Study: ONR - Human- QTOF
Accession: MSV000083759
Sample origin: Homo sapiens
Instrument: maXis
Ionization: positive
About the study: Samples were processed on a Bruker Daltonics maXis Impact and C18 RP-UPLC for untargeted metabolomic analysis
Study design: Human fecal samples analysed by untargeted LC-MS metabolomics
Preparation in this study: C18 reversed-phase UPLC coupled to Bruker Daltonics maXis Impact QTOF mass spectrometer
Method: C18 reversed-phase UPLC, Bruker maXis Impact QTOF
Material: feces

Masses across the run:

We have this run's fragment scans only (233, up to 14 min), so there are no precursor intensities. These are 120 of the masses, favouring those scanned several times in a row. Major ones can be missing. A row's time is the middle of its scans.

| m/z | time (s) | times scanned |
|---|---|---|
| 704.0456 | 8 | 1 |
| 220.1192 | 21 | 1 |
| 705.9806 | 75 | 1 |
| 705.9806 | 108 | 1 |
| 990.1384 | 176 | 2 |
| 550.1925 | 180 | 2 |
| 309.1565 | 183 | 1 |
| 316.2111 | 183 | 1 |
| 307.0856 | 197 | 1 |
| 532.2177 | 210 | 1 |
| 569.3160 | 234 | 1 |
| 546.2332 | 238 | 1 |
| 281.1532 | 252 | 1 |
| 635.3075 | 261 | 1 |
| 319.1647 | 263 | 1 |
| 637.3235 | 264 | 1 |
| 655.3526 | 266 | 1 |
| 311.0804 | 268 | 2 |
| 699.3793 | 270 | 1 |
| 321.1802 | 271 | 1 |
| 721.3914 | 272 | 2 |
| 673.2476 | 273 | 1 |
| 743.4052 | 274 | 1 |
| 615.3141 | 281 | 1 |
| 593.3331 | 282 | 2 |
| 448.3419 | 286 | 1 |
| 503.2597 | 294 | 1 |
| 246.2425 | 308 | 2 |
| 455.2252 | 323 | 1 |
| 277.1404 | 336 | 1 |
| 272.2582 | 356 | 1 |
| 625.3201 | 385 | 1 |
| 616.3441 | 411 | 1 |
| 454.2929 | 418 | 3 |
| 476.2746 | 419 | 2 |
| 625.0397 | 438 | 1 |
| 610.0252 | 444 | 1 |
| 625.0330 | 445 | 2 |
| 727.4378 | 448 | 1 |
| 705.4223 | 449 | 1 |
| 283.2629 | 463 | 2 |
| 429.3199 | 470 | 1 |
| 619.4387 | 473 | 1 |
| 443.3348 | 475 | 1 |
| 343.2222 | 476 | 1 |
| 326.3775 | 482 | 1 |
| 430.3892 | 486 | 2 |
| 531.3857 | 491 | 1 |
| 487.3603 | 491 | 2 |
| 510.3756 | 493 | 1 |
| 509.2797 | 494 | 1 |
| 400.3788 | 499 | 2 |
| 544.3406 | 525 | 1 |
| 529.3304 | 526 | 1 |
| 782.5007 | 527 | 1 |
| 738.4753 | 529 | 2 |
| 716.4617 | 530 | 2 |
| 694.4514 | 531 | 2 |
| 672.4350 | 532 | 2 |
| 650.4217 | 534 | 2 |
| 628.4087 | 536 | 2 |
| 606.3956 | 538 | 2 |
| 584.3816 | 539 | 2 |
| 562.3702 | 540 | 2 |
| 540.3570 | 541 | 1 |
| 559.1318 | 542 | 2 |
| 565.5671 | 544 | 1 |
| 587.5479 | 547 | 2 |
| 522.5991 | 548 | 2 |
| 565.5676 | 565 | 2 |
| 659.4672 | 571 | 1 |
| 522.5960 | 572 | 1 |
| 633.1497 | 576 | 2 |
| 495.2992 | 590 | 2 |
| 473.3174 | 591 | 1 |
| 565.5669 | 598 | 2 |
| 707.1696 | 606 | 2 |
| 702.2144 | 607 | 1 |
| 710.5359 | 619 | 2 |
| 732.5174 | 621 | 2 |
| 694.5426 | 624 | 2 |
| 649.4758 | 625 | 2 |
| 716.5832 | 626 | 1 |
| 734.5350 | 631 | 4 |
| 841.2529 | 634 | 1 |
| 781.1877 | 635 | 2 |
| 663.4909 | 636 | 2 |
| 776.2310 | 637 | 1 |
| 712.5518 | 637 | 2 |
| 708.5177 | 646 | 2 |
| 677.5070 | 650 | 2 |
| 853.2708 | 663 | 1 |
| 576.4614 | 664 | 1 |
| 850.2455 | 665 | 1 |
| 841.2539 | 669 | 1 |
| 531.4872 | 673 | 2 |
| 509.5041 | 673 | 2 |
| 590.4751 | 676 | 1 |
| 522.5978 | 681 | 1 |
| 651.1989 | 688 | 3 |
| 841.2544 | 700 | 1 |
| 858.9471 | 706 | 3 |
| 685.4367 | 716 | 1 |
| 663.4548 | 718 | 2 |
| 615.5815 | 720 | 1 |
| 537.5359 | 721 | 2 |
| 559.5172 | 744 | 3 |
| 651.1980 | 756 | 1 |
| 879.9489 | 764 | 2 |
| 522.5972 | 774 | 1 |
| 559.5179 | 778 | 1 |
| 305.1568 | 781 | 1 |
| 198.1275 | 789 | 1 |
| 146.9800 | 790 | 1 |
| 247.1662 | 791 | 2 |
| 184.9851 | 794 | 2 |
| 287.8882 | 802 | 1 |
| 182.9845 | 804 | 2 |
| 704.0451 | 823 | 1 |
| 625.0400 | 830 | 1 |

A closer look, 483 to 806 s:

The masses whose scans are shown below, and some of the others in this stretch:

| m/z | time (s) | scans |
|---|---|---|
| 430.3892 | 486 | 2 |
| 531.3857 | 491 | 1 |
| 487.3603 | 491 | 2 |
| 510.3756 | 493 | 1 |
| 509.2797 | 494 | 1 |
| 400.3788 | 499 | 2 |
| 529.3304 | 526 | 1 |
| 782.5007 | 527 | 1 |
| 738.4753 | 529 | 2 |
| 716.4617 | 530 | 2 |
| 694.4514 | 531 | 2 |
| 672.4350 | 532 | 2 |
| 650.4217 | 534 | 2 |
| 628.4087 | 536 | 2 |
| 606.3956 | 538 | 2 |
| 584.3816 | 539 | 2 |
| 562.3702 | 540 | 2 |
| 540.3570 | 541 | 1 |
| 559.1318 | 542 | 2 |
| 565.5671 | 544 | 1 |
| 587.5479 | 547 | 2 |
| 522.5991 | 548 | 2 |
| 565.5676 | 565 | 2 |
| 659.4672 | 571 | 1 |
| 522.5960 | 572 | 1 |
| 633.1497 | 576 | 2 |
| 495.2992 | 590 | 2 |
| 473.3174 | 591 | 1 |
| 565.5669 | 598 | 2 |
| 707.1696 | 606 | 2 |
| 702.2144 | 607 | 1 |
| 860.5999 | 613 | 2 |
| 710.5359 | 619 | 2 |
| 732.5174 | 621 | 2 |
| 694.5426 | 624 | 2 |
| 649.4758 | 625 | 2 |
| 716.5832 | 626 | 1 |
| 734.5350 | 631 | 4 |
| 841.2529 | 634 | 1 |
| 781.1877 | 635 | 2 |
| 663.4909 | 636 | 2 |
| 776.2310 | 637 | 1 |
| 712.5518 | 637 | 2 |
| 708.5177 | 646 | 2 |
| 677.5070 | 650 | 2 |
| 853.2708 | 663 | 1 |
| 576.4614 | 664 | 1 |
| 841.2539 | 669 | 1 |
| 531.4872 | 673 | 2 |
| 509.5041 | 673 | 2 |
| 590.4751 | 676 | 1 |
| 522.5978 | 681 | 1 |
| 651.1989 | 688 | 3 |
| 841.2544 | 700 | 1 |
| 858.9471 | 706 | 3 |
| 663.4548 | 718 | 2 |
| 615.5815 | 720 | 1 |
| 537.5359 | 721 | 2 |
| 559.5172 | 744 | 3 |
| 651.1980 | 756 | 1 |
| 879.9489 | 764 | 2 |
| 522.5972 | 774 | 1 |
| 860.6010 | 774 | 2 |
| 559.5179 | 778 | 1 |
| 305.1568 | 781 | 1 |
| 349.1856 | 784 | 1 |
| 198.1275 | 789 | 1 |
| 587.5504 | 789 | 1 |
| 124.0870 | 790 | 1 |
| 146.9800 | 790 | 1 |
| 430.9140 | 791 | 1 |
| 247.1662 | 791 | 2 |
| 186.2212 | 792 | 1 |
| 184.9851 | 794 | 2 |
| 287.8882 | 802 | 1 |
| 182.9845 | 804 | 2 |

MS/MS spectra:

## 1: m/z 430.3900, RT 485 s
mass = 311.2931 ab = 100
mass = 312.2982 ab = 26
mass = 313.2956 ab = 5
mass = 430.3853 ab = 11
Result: Tentatively bis(2-hydroxyethyl)-methyl-(2-octadecanoyloxyethyl)azanium, CCCCCCCCCCCCCCCCCC(=O)OCC[N+](C)(CCO)CCO or a related isomer (C25H52NO4, [M]+).
Peaks: 311.2931 = C20H39O2+ (loss of C5H13NO2); 430.3853 = precursor

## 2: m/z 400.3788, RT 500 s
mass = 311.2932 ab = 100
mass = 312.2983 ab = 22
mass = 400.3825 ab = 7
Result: Tentatively 2-hydroxyethyl-dimethyl-(2-octadecanoyloxyethyl)azanium, CCCCCCCCCCCCCCCCCC(=O)OCC[N+](C)(C)CCO or a related isomer (C24H50NO3, [M]+).
Peaks: 311.2932 = C20H39O2+ (loss of C4H11NO); 400.3825 = precursor

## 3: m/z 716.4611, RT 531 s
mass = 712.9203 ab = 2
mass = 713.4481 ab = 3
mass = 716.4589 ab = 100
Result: Tentative composition C34H70NO12S+. This scan alone may not settle the call.

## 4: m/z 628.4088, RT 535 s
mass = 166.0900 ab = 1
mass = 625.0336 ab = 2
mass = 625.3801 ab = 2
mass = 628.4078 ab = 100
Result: Tentative composition C30H62NO10S+. This scan alone may not settle the call.

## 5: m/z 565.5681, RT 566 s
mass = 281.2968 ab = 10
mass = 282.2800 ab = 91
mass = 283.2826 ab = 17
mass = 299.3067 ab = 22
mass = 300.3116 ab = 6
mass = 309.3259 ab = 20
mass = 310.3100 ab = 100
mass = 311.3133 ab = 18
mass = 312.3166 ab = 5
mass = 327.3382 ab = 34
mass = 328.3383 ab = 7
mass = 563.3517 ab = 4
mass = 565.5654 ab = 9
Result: [M+H]+ of C36H72N2O2; probably N-[2-(hexadecanoylamino)ethyl]octadecanamide, CCCCCCCCCCCCCCCCCC(=O)NCCNC(=O)CCCCCCCCCCCCCCC or a near isomer. Class: Fatty Acyls.
Peaks: 281.2968 = C18H37N2+; 282.2800 = C18H36NO+; 299.3067 = C18H39N2O+; 309.3259 = C20H41N2+; 310.3100 = C20H40NO+; 327.3382 = C20H43N2O+; 565.5654 = precursor

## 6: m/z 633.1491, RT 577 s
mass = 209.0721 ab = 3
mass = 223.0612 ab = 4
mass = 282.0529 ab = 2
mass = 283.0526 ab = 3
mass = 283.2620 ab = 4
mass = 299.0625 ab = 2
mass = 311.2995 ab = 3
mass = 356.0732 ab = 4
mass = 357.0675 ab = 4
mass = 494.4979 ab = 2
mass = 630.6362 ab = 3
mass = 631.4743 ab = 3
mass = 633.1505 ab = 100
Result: Reads as siloxane background ion. This scan alone may not settle the call.

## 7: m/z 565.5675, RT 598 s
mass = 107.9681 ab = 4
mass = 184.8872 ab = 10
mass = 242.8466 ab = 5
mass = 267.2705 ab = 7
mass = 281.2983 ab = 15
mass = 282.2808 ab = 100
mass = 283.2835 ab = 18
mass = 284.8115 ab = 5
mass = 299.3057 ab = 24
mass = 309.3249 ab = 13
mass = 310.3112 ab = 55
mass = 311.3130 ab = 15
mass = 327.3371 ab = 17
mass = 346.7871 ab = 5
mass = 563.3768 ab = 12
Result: [M+H]+ of C36H72N2O2; probably N-[2-(hexadecanoylamino)ethyl]octadecanamide, CCCCCCCCCCCCCCCCCC(=O)NCCNC(=O)CCCCCCCCCCCCCCC or a near isomer. Class: Fatty Acyls.
Peaks: 267.2705 = C18H35O+; 282.2808 = C18H36NO+; 299.3057 = C18H39N2O+; 309.3249 = C20H41N2+; 310.3112 = C20H40NO+; 327.3371 = C20H43N2O+

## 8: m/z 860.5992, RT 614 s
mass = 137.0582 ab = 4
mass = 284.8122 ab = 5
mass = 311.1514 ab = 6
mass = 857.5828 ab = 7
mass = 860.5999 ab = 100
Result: Tentative composition C46H87NO11P+. This scan alone may not settle the call.

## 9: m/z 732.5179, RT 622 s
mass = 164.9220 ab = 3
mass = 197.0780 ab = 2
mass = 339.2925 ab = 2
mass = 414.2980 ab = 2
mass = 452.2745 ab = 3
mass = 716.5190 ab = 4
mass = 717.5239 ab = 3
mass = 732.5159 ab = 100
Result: Composition C44H71NNaO6+; not identified further. Another ion of the same compound would help confirm this.

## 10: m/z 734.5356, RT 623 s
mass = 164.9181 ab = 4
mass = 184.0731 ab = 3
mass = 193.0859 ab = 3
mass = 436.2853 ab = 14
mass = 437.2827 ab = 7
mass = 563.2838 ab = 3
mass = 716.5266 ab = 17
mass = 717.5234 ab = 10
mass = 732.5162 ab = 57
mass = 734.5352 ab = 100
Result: Tentative composition C44H73NNaO6+. This scan alone may not settle the call.

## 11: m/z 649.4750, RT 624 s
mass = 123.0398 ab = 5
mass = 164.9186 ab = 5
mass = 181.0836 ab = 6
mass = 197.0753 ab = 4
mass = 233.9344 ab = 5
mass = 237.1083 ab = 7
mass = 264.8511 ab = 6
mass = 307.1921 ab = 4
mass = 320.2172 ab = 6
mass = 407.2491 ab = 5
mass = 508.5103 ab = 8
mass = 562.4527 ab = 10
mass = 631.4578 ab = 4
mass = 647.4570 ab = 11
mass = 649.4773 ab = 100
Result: Tentative composition C35H66N2NaO7+. Another ion of the same compound would help confirm this.
Peaks: 123.0398 = C2H7N2O4+; 181.0836 = C8H14NaO3+; 197.0753 = C5H13N2O6+; 307.1921 = C18H27O4+; 320.2172 = C17H31NNaO3+; 407.2491 = C20H36N2NaO5+; 508.5103 = C33H66NO2+ (loss of C2NNaO5); 649.4773 = precursor

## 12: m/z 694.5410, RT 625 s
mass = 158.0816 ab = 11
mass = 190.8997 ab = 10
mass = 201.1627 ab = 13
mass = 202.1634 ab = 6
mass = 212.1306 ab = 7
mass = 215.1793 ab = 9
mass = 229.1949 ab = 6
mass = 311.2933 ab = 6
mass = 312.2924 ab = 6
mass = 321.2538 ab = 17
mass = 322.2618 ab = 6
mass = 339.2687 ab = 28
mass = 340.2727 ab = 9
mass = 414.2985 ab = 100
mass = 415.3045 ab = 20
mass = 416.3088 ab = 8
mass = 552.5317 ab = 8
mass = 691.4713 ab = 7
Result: Tentatively CCCCCC=CCC=CCCCCCCCC(=O)OC1CCC2(C)C(CCC3C2CC(O)C2(C)C(C(C)CCC(=O)NCC(=O)O)CCC32)C1 or a related isomer (C44H73NO6, [M+H-H2O]+).
Peaks: 158.0816 = C7H12NO3+; 201.1627 = C15H21+; 215.1793 = C16H23+; 229.1949 = C17H25+; 311.2933 = C20H39O2+; 339.2687 = C24H35O+; 414.2985 = C26H40NO3+

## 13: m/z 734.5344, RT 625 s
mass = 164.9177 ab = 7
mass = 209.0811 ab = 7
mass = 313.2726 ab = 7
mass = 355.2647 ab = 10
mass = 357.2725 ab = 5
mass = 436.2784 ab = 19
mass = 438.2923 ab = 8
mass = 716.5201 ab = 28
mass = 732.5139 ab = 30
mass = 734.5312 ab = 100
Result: Ion C44H73NNaO6+, likely [M+Na]+ of C44H73NO6; structure open. This scan alone may not settle the call.
Chance of each structure for C44H73NO6 [M+Na]+: 0.28 CCCCCC=CCC=CCCCCCCCC(=O)OC1CCC2(C)C(CCC3C2CC(O)C2(C)C(C(C)CCC(=O)NCC(=O)O)CCC32)C1; 0.04 CCCCCC=CCC=CCCCCCCCC(=O)OC1CCC2(C)C(C1)CC(O)C1C2CCC2(C)C(C(C)CCC(=O)NCC(=O)O)CCC12 (in silico); 0.68 something else
Peaks: 209.0811 = C11H13O4+; 313.2726 = C19H37O3+; 355.2647 = C24H35O2+; 716.5201 = C44H71NNaO5+ (loss of H2O); 734.5312 = precursor

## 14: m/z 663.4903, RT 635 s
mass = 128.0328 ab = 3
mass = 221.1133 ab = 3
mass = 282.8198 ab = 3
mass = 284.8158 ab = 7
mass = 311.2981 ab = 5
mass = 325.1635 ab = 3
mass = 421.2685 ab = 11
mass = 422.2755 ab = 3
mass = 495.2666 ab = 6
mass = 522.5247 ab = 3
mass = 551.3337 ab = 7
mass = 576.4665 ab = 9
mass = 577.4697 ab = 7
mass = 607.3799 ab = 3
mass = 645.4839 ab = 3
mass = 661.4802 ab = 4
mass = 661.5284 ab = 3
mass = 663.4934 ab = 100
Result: Tentatively Topostin D (D640), CCCCCCCCCCCCCC(CC(=O)NCC(=O)NC(CO)C(=O)O)OC(=O)CCCCCCCCCCCC(C)C or a related isomer (C36H68N2O7, [M+Na]+).

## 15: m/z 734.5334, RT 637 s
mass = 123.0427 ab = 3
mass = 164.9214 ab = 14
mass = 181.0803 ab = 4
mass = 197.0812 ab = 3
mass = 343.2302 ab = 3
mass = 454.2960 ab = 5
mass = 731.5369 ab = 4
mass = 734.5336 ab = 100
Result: Composition C44H73NNaO6+; not identified further. Another ion of the same compound would help confirm this.

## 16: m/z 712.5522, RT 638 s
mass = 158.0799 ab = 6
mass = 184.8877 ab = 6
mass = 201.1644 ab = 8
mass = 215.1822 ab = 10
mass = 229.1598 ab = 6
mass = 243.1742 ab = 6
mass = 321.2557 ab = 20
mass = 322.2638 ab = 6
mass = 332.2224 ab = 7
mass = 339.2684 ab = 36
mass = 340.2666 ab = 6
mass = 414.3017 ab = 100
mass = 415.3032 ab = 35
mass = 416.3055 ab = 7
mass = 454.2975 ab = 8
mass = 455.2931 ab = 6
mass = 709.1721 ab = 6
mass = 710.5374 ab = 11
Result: Tentatively CCCCCC=CCC=CCCCCCCCC(=O)OC1CCC2(C)C(CCC3C2CC(O)C2(C)C(C(C)CCC(=O)NCC(=O)O)CCC32)C1 or a related isomer (C44H73NO6, [M+H]+). This scan alone may not settle the call.
Peaks: 201.1644 = C15H21+; 229.1598 = C16H21O+; 243.1742 = C17H23O+; 321.2557 = C24H33+; 332.2224 = C20H30NO3+; 339.2684 = C24H35O+; 414.3017 = C26H40NO3+; 454.2975 = C28H40NO4+

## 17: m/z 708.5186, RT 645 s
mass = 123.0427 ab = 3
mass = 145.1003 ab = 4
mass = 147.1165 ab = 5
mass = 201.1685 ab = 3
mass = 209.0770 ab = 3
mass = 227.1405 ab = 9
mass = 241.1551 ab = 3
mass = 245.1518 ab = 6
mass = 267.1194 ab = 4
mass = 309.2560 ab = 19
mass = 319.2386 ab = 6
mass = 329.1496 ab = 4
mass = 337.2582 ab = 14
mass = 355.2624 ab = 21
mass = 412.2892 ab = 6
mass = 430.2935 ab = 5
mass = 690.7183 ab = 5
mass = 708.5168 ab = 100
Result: Ion C42H71NNaO6+, likely [M+Na]+ of C42H71NO6; structure open. Another ion of the same compound would help confirm this.
Peaks: 123.0427 = C5H8NaO2+; 145.1003 = C11H13+; 147.1165 = C11H15+; 209.0770 = C9H14NaO4+; 227.1405 = C14H20NaO+; 241.1551 = C15H22NaO+; 267.1194 = C12H20NaO5+; 337.2582 = C17H37O6+; 708.5168 = precursor

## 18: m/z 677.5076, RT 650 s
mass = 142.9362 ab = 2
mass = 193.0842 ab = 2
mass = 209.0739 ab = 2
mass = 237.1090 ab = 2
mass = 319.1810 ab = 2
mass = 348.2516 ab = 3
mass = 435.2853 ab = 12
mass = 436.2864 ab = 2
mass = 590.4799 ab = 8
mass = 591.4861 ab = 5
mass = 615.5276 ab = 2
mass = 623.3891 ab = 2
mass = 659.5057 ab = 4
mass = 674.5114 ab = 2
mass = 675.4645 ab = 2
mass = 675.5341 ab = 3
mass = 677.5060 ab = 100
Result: Ion C37H70N2NaO7+, likely [M+Na]+ of C37H70N2O7; structure open.

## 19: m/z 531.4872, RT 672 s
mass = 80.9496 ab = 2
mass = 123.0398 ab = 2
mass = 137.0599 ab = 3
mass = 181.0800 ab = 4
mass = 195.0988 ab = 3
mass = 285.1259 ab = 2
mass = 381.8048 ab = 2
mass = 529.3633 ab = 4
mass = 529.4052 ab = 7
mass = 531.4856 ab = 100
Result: Composition C32H64N2NaO2+; not identified further. Another ion of the same compound would help confirm this.

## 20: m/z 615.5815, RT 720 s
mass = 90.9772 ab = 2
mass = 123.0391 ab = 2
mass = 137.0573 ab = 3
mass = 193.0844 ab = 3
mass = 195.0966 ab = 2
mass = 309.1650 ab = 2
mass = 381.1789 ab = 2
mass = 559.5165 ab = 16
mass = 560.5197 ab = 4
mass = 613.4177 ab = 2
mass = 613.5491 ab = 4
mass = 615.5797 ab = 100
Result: Composition C38H76N2NaO2+; not identified further. Another ion of the same compound would help confirm this.

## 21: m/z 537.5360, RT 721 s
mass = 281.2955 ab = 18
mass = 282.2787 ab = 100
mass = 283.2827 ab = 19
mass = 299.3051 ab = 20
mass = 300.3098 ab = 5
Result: Tentatively N-[2-(hexadecanoylamino)ethyl]hexadecanamide, CCCCCCCCCCCCCCCC(=O)NCCNC(=O)CCCCCCCCCCCCCCC or a related isomer (C34H68N2O2, [M+H]+).
Peaks: 281.2955 = C18H37N2+; 282.2787 = C18H36NO+; 299.3051 = C18H39N2O+

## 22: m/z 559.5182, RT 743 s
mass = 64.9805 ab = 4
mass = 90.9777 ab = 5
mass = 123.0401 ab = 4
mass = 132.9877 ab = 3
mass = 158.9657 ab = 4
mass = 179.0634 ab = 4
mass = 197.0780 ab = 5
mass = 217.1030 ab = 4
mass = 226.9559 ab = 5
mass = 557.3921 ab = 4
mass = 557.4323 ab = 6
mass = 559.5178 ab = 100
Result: Reads as inorganic or metal-containing ion. This scan alone may not settle the call.

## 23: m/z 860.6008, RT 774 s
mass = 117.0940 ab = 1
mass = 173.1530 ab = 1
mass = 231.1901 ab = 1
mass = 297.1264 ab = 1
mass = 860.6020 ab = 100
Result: Tentative composition C46H87NO11P+.
Peaks: 173.1530 = C10H21O2+; 860.6020 = precursor

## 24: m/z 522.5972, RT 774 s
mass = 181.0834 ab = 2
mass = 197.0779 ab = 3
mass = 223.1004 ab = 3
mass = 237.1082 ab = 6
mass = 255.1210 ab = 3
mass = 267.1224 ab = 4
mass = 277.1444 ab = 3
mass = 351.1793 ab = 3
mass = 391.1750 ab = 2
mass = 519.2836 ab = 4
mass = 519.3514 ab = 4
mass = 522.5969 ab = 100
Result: Tentative composition C36H76N+.

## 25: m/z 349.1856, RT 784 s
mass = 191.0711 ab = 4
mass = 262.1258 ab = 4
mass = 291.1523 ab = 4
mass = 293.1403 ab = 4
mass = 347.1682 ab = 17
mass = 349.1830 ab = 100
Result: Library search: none. Formula candidates: C16H29O8+, score 0.45.

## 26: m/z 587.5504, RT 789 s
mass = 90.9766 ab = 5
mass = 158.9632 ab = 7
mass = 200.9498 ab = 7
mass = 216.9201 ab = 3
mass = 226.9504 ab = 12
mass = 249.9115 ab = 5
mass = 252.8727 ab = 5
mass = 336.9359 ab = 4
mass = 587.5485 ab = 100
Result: Reads as inorganic or metal-containing ion.

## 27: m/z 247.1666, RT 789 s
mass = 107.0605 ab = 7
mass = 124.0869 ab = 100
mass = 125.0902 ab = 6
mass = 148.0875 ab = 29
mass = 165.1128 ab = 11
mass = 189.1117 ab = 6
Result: Tentative composition C12H19N6+.
Peaks: 107.0605 = C6H7N2+ (loss of C6H12N4); 124.0869 = C6H10N3+ (loss of C6H9N3); 148.0875 = C8H10N3+ (loss of C4H9N3); 165.1128 = C8H13N4+ (loss of C4H6N2)

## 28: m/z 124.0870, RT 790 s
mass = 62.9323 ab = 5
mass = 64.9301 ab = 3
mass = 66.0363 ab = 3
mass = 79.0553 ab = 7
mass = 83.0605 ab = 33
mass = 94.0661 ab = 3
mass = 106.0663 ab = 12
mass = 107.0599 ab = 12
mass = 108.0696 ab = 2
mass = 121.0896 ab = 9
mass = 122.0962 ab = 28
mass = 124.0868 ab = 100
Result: Composition C6H10N3+; not identified further.

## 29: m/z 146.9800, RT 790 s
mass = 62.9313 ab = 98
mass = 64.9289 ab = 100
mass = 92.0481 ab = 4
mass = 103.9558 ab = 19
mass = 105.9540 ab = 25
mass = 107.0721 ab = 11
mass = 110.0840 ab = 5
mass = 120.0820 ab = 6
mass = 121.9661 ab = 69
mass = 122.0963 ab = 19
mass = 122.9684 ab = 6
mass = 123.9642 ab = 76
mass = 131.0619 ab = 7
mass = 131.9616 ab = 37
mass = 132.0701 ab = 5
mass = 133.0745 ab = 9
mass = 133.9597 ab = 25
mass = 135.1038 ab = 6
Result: Reads as inorganic or metal-containing ion.

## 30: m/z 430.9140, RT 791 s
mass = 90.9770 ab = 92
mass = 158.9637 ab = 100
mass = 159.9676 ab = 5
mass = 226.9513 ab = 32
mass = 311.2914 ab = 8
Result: Reads as salt cluster ion.

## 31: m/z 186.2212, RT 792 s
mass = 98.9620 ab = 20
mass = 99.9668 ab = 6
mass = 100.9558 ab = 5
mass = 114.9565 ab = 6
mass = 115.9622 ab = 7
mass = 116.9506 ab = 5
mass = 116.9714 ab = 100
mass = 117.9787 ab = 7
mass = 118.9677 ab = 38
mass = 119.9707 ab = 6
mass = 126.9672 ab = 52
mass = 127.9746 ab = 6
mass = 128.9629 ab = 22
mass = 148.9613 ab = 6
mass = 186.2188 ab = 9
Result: Tentative composition C12H28N+. This spectrum alone may not be enough to confirm it. Much of the strong signal is not assigned to this ion.

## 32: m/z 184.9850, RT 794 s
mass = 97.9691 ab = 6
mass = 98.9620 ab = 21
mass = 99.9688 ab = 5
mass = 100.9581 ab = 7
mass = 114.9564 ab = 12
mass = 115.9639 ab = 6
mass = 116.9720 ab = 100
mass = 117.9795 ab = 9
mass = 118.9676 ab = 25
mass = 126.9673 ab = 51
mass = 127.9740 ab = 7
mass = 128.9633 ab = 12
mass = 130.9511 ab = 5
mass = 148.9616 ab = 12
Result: Reads as inorganic or metal-containing ion.

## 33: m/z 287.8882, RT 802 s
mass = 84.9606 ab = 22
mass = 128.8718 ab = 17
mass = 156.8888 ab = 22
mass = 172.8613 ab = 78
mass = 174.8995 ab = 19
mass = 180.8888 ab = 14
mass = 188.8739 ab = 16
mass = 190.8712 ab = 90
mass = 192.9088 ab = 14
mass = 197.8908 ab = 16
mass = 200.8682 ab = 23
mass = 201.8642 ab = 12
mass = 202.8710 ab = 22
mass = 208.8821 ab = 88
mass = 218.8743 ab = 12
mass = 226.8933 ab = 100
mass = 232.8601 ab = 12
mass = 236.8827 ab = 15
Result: Reads as inorganic or metal-containing ion.

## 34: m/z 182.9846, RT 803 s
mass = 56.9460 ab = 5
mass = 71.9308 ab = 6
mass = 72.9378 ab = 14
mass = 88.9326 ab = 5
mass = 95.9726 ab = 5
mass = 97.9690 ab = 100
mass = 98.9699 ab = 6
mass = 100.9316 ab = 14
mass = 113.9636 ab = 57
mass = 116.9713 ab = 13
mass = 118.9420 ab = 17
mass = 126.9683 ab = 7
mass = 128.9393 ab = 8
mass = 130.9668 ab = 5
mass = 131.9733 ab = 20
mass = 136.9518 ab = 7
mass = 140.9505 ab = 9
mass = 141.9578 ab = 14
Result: Reads as inorganic or metal-containing ion.

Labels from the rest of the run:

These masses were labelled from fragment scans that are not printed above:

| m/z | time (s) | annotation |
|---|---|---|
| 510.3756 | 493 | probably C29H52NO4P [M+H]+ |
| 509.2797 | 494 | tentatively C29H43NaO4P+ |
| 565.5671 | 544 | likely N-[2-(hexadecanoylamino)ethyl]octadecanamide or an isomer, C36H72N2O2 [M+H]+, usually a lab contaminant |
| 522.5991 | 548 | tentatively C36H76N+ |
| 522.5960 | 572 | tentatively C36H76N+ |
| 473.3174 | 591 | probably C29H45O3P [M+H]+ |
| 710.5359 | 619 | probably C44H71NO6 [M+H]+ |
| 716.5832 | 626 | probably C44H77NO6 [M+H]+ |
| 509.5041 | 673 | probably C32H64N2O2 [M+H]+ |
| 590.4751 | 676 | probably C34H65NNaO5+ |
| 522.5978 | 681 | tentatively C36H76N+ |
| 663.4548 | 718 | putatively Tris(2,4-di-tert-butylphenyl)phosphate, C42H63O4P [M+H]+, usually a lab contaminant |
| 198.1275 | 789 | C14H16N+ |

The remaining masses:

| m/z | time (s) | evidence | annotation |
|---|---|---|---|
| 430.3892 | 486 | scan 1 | tentatively bis(2-hydroxyethyl)-methyl-(2-octadecanoyloxyethyl)azanium or an isomer, C25H52NO4 [M]+, usually a lab contaminant |
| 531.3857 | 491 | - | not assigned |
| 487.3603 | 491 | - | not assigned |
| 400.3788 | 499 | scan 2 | tentatively 2-hydroxyethyl-dimethyl-(2-octadecanoyloxyethyl)azanium or an isomer, C24H50NO3 [M]+, usually a lab contaminant |
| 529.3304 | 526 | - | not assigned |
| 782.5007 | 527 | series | probably an ethoxylated polymer, in a series with steps of C2H4O |
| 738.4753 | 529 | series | probably an ethoxylated polymer, in a series with steps of C2H4O |
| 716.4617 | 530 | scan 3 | tentatively C34H70NO12S+, in a PEG-type series, so probably a contaminant |
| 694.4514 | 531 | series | probably an ethoxylated polymer, in a series with steps of C2H4O |
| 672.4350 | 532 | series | probably an ethoxylated polymer, in a series with steps of C2H4O |
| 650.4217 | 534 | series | probably an ethoxylated polymer, in a series with steps of C2H4O |
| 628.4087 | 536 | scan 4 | tentatively C30H62NO10S+, in a PEG-type series, so probably a contaminant |
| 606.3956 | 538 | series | probably an ethoxylated polymer, in a series with steps of C2H4O |
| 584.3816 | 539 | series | probably an ethoxylated polymer, in a series with steps of C2H4O |
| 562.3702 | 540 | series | probably an ethoxylated polymer, in a series with steps of C2H4O |
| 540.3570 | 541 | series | probably an ethoxylated polymer, in a series with steps of C2H4O |
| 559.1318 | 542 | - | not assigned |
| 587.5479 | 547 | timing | probably [M+Na]+ of the molecule that gives 565.5671 (likely N-[2-(hexadecanoylamino)ethyl]octadecanamide or an isomer), usually a lab contaminant |
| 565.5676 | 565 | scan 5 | likely N-[2-(hexadecanoylamino)ethyl]octadecanamide or an isomer, C36H72N2O2 [M+H]+, usually a lab contaminant |
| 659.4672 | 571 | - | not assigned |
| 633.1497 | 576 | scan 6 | probably a siloxane background ion |
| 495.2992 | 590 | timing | probably [M+Na]+ of the molecule that gives 473.3174 (C29H45O3P) |
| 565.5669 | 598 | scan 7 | likely N-[2-(hexadecanoylamino)ethyl]octadecanamide or an isomer, C36H72N2O2 [M+H]+, usually a lab contaminant |
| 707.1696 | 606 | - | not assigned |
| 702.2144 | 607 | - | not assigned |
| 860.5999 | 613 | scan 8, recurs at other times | tentatively C46H87NO11P+ (perhaps background, or a peak's tail) |
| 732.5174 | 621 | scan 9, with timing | probably [M+Na]+ of the molecule that gives 710.5359 (C44H71NO6) |
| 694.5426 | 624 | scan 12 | tentatively CCCCCC=CCC=CCCCCCCCC(=O)OC1CCC2(C)C(CCC3C2CC(O)C2(C)C(C(C)CCC(=O)NCC(=O)O)CCC32)C1 or an isomer, C44H73NO6 [M+H-H2O]+ |
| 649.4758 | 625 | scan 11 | tentatively C35H66N2NaO7+ |
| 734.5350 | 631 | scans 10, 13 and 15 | probably C44H73NO6 [M+Na]+ |
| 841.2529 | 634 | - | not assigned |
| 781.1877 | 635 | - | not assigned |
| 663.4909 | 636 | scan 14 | tentatively Topostin D (D640) or an isomer, C36H68N2O7 [M+Na]+ |
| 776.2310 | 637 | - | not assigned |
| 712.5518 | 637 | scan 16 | tentatively CCCCCC=CCC=CCCCCCCCC(=O)OC1CCC2(C)C(CCC3C2CC(O)C2(C)C(C(C)CCC(=O)NCC(=O)O)CCC32)C1 or an isomer, C44H73NO6 [M+H]+ |
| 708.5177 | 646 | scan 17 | probably C42H71NO6 [M+Na]+ |
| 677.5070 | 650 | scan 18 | probably C37H70N2O7 [M+Na]+ |
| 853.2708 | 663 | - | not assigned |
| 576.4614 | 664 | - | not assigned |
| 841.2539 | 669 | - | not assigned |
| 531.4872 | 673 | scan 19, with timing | probably [M+Na]+ of the molecule that gives 509.5041 (C32H64N2O2) |
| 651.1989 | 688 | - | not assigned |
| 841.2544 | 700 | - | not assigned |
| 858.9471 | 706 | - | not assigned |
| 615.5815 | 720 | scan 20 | probably C38H76N2NaO2+ |
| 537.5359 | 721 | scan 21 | tentatively N-[2-(hexadecanoylamino)ethyl]hexadecanamide or an isomer, C34H68N2O2 [M+H]+, usually a lab contaminant |
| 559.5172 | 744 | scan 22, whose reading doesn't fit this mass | not assigned |
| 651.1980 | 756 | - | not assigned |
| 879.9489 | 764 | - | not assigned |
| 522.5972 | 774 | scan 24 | tentatively C36H76N+ |
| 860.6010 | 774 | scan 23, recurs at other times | tentatively C46H87NO11P+ (perhaps background, or a peak's tail) |
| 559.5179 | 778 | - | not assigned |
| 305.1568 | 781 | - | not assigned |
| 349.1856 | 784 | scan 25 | not assigned |
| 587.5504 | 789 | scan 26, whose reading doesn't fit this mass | not assigned |
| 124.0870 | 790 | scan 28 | probably C6H10N3+ |
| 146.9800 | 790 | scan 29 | probably an inorganic or metal-containing ion |
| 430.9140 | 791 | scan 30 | probably a salt cluster ion |
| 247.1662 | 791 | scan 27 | tentatively C12H19N6+ |
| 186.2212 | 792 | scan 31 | tentatively C12H28N+ (the spectrum may be mixed) |
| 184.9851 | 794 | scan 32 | probably an inorganic or metal-containing ion |
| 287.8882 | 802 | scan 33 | probably an inorganic or metal-containing ion |
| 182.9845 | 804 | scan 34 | probably an inorganic or metal-containing ion |

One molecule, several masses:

- At 544 s, 2 masses probably come from one molecule, likely N-[2-(hexadecanoylamino)ethyl]octadecanamide or an isomer (C36H72N2O2), usually a lab contaminant: 565.5671 [M+H]+ and 587.5479 [M+Na]+.
- At 591 s, 2 masses probably come from one molecule, C29H45O3P: 473.3174 [M+H]+ and 495.2992 [M+Na]+.
- At 619 s, 2 masses probably come from one molecule, C44H71NO6: 710.5359 [M+H]+ and 732.5174 [M+Na]+.
- At 673 s, 2 masses probably come from one molecule, C32H64N2O2: 509.5041 [M+H]+ and 531.4872 [M+Na]+.